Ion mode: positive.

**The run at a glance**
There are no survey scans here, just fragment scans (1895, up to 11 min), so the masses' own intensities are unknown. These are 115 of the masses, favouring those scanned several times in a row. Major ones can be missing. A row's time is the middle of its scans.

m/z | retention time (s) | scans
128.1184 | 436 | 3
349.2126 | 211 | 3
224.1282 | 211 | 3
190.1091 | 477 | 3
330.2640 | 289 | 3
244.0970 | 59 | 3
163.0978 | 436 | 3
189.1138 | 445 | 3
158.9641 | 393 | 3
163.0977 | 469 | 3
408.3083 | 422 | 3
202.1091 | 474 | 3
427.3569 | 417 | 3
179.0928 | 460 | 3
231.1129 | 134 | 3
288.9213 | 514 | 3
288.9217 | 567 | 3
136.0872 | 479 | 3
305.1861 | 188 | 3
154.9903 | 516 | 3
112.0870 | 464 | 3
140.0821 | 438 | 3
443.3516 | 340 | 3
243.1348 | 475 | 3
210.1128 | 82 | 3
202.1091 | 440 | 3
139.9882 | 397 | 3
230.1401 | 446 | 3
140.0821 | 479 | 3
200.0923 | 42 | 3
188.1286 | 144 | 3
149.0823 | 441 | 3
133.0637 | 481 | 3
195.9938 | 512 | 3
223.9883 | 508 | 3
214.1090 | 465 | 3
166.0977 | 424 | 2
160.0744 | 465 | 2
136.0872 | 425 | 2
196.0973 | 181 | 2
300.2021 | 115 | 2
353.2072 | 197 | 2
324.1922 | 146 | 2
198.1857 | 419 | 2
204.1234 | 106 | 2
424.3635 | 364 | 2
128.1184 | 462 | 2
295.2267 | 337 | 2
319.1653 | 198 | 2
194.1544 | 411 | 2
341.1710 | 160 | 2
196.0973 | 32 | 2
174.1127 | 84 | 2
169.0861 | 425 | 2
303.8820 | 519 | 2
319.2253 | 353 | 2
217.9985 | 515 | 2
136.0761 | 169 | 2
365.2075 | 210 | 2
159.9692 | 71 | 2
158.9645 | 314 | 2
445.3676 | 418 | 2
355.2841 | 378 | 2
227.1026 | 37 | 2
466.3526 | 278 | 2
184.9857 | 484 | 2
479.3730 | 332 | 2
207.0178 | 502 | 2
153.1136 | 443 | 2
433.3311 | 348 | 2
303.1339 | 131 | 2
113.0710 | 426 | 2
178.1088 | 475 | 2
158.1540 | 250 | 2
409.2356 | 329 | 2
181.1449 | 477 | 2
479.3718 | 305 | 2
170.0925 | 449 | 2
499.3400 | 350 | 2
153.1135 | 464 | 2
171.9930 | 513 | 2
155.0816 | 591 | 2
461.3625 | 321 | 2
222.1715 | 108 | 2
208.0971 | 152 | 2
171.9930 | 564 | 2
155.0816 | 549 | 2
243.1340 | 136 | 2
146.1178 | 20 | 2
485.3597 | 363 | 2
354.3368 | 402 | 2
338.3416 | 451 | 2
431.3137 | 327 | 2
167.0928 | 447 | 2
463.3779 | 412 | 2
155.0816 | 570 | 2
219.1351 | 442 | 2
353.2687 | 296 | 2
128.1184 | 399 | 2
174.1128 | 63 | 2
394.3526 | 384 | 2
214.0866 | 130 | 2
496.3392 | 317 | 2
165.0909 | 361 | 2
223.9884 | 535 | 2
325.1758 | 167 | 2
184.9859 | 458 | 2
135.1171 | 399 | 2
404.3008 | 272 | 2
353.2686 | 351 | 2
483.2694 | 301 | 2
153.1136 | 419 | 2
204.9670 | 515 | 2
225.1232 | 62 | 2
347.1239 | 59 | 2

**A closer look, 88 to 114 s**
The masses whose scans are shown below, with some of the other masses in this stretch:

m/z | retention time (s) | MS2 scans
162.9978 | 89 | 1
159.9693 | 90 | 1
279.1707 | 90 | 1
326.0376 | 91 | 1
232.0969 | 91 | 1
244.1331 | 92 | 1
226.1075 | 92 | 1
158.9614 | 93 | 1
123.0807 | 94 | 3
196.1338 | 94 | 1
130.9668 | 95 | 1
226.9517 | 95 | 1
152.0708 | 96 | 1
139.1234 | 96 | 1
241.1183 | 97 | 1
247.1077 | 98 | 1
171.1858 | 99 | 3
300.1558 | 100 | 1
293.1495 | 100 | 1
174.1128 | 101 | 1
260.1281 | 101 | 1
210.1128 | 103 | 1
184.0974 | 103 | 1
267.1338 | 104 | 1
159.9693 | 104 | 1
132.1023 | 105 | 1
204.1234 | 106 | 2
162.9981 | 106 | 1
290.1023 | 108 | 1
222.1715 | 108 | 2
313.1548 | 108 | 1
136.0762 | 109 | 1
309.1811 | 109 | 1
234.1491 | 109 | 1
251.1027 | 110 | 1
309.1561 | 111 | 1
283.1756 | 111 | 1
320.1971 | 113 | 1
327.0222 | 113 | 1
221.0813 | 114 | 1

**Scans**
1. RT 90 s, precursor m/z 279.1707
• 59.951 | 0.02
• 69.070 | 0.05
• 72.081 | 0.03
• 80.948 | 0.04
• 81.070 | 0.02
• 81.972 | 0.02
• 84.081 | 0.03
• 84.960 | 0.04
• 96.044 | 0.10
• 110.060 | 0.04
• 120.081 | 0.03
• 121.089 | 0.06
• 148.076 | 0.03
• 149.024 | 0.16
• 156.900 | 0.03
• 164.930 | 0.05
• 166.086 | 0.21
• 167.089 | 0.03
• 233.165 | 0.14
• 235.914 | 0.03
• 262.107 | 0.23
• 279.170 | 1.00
Likely formula C15H22N2O3 ([M+H]+, ion C15H23N2O3+). Likely class: Carboxylic acids and derivatives.
Fragment ions:
279.170 precursor
233.165 C14H21N2O+ loss of CH2O2
166.086 C9H12NO2+
149.024 C8H5O3+
148.076 C9H10NO+
121.089 C8H11N+•
120.081 C8H10N+
110.060 C6H8NO+
96.044 C5H6NO+
84.081 C5H10N+
81.070 C6H9+
72.081 C4H10N+
69.070 C5H9+

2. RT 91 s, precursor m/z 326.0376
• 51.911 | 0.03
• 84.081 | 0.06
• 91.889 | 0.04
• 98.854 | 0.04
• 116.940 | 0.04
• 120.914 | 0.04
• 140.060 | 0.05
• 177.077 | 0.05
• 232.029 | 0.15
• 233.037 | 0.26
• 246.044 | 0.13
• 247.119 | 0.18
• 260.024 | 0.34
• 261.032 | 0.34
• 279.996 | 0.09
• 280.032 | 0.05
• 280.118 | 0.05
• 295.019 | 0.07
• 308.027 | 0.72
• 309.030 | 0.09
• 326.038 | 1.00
[M+H]+ of C11H11N5O3S2, probably Urothion, CSc1c(C(O)CO)sc2nc3nc(N)[nH]c(=O)c3nc12. A better scan would help confirm this.
Ranked candidates for C11H11N5O3S2 [M+H]+:
Urothion, CSc1c(C(O)CO)sc2nc3nc(N)[nH]c(=O)c3nc12 (0.72)
other (0.28)
Fragment ions:
326.038 precursor
308.027 C11H10N5O2S2+ loss of H2O
280.032 C10H10N5OS2+ loss of CH2O2
279.996 C9H6N5O2S2+ loss of C2H6O
261.032 C10H7N5O2S+•
260.024 C10H6N5O2S+
246.044 C10H8N5OS+ loss of CH4O2S
233.037 C9H7N5OS+•
232.029 C9H6N5OS+ loss of C2H6O2S
177.077 C8H9N4O+

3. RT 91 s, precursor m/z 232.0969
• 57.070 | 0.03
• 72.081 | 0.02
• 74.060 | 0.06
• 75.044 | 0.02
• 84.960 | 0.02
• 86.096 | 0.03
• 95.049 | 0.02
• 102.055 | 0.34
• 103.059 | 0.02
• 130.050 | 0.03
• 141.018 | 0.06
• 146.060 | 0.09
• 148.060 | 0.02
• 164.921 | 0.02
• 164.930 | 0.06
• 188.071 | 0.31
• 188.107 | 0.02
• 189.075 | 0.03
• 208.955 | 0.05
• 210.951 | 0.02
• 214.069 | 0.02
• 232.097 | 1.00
The ion is C13H14NO3+.
Fragment ions:
232.097 precursor
188.107 C12H14NO+ loss of CO2
188.071 C11H10NO2+ loss of C2H4O
146.060 C9H8NO+ loss of C4H6O2
130.050 C5H8NO3+
102.055 C4H8NO2+
95.049 C6H7O+
75.044 C3H7O2+
74.060 C3H8NO+
57.070 C4H9+

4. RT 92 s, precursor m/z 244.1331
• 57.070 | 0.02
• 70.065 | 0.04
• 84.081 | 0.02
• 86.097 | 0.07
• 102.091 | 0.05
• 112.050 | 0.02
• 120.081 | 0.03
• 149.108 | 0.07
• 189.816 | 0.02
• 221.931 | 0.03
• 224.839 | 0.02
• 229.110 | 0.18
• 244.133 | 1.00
The ion is C15H18NO2+.
Ranked candidates for C15H17NO2 [M+H]+:
4-methoxy-N-(4-methoxyphenyl)-N-methylaniline, COc1ccc(N(C)c2ccc(OC)cc2)cc1 (0.11)
other (0.89)
Fragment ions:
244.133 precursor
229.110 C14H15NO2+•
120.081 C8H10N+
102.091 C5H12NO+
86.097 C5H12N+
84.081 C5H10N+
70.065 C4H8N+
57.070 C4H9+

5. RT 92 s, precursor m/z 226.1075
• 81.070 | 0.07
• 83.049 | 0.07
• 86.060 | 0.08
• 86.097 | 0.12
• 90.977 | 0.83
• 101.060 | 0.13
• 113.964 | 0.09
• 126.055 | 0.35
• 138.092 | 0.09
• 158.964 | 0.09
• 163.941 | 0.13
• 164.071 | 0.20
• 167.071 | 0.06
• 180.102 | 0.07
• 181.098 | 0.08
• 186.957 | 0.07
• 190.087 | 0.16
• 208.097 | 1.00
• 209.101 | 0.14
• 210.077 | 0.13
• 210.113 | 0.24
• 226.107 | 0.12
Likely formula C11H15NO4 ([M+H]+, ion C11H16NO4+).
Fragment ions:
226.107 precursor
210.077 C10H12NO4+ loss of CH4
208.097 C11H14NO3+ loss of H2O
190.087 C11H12NO2+ loss of 2 H2O
180.102 C10H14NO2+ loss of CH2O2
167.071 C9H11O3+ loss of C2H5NO
164.071 C9H10NO2+ loss of C2H6O2
138.092 C8H12NO+ loss of C3H4O3
126.055 C6H8NO2+
101.060 C5H9O2+
86.097 C5H12N+
86.060 C4H8NO+
83.049 C5H7O+
81.070 C6H9+

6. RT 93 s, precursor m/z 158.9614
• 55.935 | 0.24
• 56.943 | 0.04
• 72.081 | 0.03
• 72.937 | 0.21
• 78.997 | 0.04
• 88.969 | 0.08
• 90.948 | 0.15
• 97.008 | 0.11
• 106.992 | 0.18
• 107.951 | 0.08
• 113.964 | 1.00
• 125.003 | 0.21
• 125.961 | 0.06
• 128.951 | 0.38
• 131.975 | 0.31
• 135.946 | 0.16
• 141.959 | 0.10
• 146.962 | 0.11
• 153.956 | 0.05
Reads as salt cluster ion.

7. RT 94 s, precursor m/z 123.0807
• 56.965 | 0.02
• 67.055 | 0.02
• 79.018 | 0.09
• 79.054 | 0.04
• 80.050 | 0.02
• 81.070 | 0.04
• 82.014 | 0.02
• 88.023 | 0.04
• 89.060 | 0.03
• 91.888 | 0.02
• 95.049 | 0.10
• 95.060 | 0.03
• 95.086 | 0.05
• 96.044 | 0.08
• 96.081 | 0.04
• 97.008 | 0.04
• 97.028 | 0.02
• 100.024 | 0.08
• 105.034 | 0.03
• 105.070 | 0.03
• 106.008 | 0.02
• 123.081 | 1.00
Likely formula C8H10O ([M+H]+, ion C8H11O+).

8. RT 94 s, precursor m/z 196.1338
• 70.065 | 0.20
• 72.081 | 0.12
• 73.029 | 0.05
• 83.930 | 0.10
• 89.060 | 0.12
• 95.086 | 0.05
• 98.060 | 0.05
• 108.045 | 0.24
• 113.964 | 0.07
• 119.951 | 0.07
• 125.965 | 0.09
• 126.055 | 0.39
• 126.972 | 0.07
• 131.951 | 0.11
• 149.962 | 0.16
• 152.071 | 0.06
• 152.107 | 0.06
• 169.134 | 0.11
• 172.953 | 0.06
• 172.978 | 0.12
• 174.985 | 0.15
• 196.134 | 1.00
Tentative composition C11H18NO2+.
Fragment ions:
196.134 precursor
152.107 C9H14NO+ loss of C2H4O
152.071 C8H10NO2+ loss of C3H8
126.055 C6H8NO2+ loss of C5H10
108.045 C6H6NO+ loss of C5H12O
98.060 C5H8NO+ loss of C6H10O
95.086 C7H11+
73.029 C3H5O2+
72.081 C4H10N+
70.065 C4H8N+

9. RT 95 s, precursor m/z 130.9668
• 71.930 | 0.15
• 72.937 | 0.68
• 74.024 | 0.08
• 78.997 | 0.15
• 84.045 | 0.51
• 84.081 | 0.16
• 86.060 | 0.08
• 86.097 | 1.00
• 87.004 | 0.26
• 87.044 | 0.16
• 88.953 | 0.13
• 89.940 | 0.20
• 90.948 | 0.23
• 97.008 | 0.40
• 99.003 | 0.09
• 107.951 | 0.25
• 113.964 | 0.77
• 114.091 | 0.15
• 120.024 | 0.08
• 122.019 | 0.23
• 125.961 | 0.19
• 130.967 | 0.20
Probably not a sample metabolite as such: iron adduct ion, FeC2H5NO2+.

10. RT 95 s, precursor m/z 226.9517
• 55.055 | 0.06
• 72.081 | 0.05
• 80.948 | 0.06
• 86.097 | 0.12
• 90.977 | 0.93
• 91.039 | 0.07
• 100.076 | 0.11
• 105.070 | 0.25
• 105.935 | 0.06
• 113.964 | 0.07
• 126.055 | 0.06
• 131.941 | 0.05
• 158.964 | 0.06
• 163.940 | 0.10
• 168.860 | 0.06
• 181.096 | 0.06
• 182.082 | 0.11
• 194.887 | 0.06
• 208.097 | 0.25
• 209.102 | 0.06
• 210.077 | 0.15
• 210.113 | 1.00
Reads as salt cluster ion. A better scan would help confirm this.

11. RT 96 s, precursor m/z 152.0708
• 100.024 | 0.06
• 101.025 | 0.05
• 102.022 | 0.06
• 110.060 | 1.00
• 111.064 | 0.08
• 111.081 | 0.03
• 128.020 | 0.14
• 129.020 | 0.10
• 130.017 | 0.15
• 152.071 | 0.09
[M+H]+ of C8H9NO2: Acetaminophen, CC(=O)Nc1ccc(O)cc1. Likely class: Phenols.
Ranked candidates for C8H9NO2 [M+H]+:
Acetaminophen, CC(=O)Nc1ccc(O)cc1 (0.93)
other (0.07)
Fragment ions:
152.071 precursor
110.060 C6H8NO+ loss of C2H2O

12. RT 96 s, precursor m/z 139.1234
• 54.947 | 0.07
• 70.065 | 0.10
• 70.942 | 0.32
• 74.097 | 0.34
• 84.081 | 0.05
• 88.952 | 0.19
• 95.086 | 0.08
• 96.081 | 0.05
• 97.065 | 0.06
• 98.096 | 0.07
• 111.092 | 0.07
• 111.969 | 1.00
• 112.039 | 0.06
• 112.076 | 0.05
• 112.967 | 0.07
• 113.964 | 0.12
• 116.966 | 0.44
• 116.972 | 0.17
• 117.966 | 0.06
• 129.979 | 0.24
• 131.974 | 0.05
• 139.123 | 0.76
Tentative composition C8H15N2+. This spectrum alone may not be enough to confirm it. Some main peaks are unassigned, so the spectrum may be mixed.

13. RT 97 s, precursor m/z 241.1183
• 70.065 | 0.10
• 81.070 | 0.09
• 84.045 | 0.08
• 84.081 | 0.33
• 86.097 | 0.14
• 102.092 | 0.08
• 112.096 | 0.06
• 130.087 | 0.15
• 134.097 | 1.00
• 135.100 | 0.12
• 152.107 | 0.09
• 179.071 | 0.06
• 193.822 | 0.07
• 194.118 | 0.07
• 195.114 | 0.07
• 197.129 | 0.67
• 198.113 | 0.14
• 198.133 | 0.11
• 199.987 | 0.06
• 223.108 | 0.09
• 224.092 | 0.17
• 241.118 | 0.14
Likely formula C11H16N2O4 ([M+H]+, ion C11H17N2O4+). Likely class: Carboxylic acids and derivatives.
Ranked candidates for C11H16N2O4 [M+H]+:
NC(CCCCn1cccc1C(=O)O)C(=O)O (in silico) (0.12)
other (0.88)
Fragment ions:
241.118 precursor
224.092 C11H14NO4+ loss of NH3
223.108 C11H15N2O3+ loss of H2O
198.113 C10H16NO3+ loss of HNCO
197.129 C10H17N2O2+ loss of CO2
179.071 C10H11O3+ loss of CH6N2O
152.107 C9H14NO+ loss of C2H3NO3
134.097 C9H12N+
130.087 C6H12NO2+
102.092 C5H12NO+
86.097 C5H12N+
84.081 C5H10N+
84.045 C4H6NO+
81.070 C6H9+
70.065 C4H8N+

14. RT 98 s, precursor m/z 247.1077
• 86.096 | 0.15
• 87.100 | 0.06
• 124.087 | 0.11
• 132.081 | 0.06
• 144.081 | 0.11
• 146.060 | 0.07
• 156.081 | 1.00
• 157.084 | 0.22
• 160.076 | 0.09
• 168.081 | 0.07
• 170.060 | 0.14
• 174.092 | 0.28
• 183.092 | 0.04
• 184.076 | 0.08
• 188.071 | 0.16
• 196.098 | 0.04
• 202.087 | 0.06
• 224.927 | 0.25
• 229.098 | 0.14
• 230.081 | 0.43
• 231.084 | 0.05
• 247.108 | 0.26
Likely formula C13H14N2O3 ([M+H]+, ion C13H15N2O3+).
Ranked candidates for C13H14N2O3 [M+H]+:
O=C(O)C1Cc2c([nH]c3ccccc23)C(CO)N1 (0.43)
2-amino-5-(1H-indol-3-yl)-4-oxopentanoic acid, NC(CC(=O)Cc1c[nH]c2ccccc12)C(=O)O (0.04)
other (0.53)
Fragment ions:
247.108 precursor
230.081 C13H12NO3+ loss of NH3
229.098 C13H13N2O2+ loss of H2O
202.087 C12H12NO2+ loss of CH3NO
188.071 C11H10NO2+ loss of C2H5NO
184.076 C12H10NO+ loss of CH5NO2
183.092 C12H11N2+ loss of CH2O2 + H2O
174.092 C11H12NO+ loss of C2H3NO2
170.060 C11H8NO+ loss of C2H7NO2
168.081 C12H10N+ loss of CH5NO3
160.076 C10H10NO+ loss of C3H5NO2
156.081 C11H10N+ loss of C2H5NO3
146.060 C9H8NO+
144.081 C10H10N+
132.081 C9H10N+

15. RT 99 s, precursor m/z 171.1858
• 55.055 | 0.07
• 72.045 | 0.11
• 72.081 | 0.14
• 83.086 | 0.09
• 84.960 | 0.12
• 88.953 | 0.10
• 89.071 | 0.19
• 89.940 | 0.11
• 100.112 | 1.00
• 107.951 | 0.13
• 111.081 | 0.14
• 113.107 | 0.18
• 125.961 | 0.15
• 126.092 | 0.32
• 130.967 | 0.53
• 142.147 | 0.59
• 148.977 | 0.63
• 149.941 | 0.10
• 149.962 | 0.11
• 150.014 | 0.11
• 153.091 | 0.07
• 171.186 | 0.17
Likely formula C10H22N2 ([M+H]+, ion C10H23N2+). Some main peaks are unassigned, so the spectrum may be mixed.

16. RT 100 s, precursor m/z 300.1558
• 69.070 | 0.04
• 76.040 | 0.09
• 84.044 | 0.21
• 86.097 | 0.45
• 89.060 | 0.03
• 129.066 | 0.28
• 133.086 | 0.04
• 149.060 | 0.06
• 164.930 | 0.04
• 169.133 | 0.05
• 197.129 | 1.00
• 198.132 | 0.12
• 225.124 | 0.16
Likely formula C13H21N3O5 ([M+H]+, ion C13H22N3O5+).
Fragment ions:
225.124 C11H17N2O3+ loss of C2H5NO2
197.129 C10H17N2O2+
169.133 C9H17N2O+
149.060 C9H9O2+
133.086 C6H13O3+
129.066 C5H9N2O2+
86.097 C5H12N+
84.044 C4H6NO+
76.040 C2H6NO2+
69.070 C5H9+

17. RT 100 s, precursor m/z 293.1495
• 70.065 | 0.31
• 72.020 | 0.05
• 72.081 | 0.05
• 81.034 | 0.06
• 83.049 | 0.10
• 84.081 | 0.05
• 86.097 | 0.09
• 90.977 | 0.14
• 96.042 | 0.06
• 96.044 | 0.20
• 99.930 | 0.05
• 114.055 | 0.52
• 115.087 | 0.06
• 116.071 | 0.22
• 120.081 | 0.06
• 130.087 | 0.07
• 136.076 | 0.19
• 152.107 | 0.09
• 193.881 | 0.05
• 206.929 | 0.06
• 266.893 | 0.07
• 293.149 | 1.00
Tentative composition C15H21N2O4+.
Fragment ions:
293.149 precursor
152.107 C9H14NO+
136.076 C8H10NO+
130.087 C6H12NO2+
120.081 C8H10N+
116.071 C5H10NO2+
115.087 C5H11N2O+
114.055 C5H8NO2+
96.044 C5H6NO+
86.097 C5H12N+
84.081 C5H10N+
83.049 C5H7O+
81.034 C5H5O+
72.081 C4H10N+
70.065 C4H8N+

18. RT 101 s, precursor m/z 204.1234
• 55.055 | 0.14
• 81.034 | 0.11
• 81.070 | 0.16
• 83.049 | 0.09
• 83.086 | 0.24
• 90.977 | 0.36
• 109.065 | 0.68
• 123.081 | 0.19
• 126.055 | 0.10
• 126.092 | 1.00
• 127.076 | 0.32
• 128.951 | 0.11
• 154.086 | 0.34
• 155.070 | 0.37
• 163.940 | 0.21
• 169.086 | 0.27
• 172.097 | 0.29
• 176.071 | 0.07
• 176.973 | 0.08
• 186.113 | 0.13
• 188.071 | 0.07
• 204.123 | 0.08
The ion is C9H18NO4+.
Fragment ions:
204.123 precursor
186.113 C9H16NO3+ loss of H2O
172.097 C8H14NO3+ loss of CH4O
169.086 C9H13O3+ loss of H2O + NH3
155.070 C8H11O3+
154.086 C8H12NO2+
127.076 C7H11O2+ loss of C2H7NO2
126.092 C7H12NO+ loss of C2H6O3
126.055 C6H8NO2+
123.081 C8H11O+
109.065 C7H9O+
83.086 C6H11+
83.049 C5H7O+
81.070 C6H9+
81.034 C5H5O+
55.055 C4H7+

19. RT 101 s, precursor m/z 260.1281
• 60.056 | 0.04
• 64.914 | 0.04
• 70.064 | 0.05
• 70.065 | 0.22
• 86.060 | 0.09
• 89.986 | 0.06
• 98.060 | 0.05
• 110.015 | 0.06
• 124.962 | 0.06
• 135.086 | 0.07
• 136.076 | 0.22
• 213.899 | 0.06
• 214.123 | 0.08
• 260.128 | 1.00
The ion is C15H18NO3+.
Fragment ions:
260.128 precursor
214.123 C14H16NO+ loss of CH2O2
136.076 C8H10NO+
98.060 C5H8NO+
86.060 C4H8NO+
70.065 C4H8N+

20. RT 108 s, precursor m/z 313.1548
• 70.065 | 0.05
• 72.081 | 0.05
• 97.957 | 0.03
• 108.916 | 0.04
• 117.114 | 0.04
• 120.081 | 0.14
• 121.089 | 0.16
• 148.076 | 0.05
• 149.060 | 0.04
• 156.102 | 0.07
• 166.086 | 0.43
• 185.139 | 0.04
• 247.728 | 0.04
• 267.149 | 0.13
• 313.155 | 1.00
Likely formula C18H20N2O3 ([M+H]+, ion C18H21N2O3+). Likely class: Carboxylic acids and derivatives.
Ranked candidates for C18H20N2O3 [M+H]+:
Phe-Phe, NC(Cc1ccccc1)C(=O)NC(Cc1ccccc1)C(=O)O (0.14)
other (0.86)
Fragment ions:
313.155 precursor
267.149 C17H19N2O+ loss of CH2O2
166.086 C9H12NO2+
156.102 C8H14NO2+
149.060 C9H9O2+
148.076 C9H10NO+
121.089 C8H11N+•
120.081 C8H10N+
72.081 C4H10N+
70.065 C4H8N+

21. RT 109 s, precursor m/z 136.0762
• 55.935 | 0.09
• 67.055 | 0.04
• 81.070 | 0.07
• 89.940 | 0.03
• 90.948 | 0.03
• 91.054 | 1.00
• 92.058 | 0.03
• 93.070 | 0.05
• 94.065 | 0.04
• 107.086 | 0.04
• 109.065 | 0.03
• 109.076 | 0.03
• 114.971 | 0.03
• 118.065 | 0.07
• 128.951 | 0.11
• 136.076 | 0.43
The ion is C8H10NO+.
Fragment ions:
136.076 precursor
118.065 C8H8N+ loss of H2O
94.065 C6H8N+ loss of C2H2O
93.070 C7H9+ loss of HNCO
91.054 C7H7+ loss of CH3NO
81.070 C6H9+ loss of C2HNO

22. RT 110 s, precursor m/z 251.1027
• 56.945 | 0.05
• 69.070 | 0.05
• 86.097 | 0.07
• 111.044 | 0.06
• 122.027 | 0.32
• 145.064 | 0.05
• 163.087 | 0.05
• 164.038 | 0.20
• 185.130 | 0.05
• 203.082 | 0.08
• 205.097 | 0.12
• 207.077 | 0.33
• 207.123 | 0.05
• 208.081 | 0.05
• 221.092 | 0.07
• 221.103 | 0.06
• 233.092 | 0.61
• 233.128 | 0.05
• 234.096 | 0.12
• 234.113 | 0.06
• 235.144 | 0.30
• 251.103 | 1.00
The ion is C12H15N2O4+.
Fragment ions:
251.103 precursor
233.092 C12H13N2O3+ loss of H2O
221.092 C11H13N2O3+ loss of CH2O
207.077 C10H11N2O3+ loss of C2H4O
205.097 C11H13N2O2+ loss of CH2O2
203.082 C11H11N2O2+ loss of CH4O2
163.087 C9H11N2O+ loss of C3H4O3
145.064 C10H9O+
111.044 C6H7O2+
69.070 C5H9+

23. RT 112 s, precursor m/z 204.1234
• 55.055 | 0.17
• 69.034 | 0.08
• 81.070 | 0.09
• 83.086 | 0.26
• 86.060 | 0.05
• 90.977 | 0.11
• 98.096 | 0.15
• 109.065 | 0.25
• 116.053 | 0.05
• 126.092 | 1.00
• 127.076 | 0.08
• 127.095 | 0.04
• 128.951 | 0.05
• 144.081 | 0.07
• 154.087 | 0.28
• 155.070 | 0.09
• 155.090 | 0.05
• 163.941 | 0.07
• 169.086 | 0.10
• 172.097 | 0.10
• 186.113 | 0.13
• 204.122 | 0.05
The ion is C9H18NO4+.
Fragment ions:
204.122 precursor
186.113 C9H16NO3+ loss of H2O
172.097 C8H14NO3+ loss of CH4O
169.086 C9H13O3+ loss of H2O + NH3
155.070 C8H11O3+
154.087 C8H12NO2+
127.076 C7H11O2+ loss of C2H7NO2
126.092 C7H12NO+ loss of C2H6O3
109.065 C7H9O+
98.096 C6H12N+
86.060 C4H8NO+
83.086 C6H11+
81.070 C6H9+
69.034 C4H5O+
55.055 C4H7+

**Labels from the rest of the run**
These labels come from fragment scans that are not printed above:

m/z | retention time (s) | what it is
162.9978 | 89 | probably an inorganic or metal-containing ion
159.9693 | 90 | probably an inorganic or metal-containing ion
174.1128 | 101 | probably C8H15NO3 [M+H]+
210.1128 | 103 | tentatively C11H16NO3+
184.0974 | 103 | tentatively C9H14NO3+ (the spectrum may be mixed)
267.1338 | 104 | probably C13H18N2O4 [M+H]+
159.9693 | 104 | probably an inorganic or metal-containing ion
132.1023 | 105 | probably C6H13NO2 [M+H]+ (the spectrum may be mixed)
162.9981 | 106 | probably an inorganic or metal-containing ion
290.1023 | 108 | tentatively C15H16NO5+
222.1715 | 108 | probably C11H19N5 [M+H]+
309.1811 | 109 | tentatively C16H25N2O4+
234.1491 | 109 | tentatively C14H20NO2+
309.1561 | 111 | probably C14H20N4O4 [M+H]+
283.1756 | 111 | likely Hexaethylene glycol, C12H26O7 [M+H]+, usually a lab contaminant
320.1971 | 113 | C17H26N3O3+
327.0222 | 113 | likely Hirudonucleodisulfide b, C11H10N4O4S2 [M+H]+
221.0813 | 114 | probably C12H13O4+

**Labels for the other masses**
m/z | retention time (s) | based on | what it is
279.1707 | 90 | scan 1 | probably C15H22N2O3 [M+H]+
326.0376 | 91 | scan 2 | likely Urothion, C11H11N5O3S2 [M+H]+
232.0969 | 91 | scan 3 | C13H14NO3+
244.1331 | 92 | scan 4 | C15H18NO2+
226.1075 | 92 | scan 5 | probably C11H15NO4 [M+H]+
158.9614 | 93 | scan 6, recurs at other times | probably a salt cluster ion (perhaps background, or a peak's tail)
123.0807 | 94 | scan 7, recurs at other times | probably C8H10O [M+H]+ (perhaps background, or a peak's tail)
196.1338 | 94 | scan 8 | tentatively C11H18NO2+
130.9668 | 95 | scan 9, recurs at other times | probably an iron adduct ion (perhaps background, or a peak's tail)
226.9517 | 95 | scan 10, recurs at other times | probably a salt cluster ion (perhaps background, or a peak's tail)
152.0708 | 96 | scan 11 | Acetaminophen, C8H9NO2 [M+H]+
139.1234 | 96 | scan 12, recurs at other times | tentatively C8H15N2+ (the spectrum may be mixed) (perhaps background, or a peak's tail)
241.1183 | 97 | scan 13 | probably C11H16N2O4 [M+H]+
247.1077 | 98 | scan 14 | probably C13H14N2O3 [M+H]+
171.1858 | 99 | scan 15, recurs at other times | probably C10H22N2 [M+H]+ (the spectrum may be mixed) (perhaps background, or a peak's tail)
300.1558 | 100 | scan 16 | probably C13H21N3O5 [M+H]+
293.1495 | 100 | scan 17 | tentatively C15H21N2O4+
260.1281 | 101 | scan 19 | C15H18NO3+
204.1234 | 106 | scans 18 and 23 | C9H18NO4+
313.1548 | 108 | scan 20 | probably C18H20N2O3 [M+H]+
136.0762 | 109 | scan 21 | C8H10NO+
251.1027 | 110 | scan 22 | C12H15N2O4+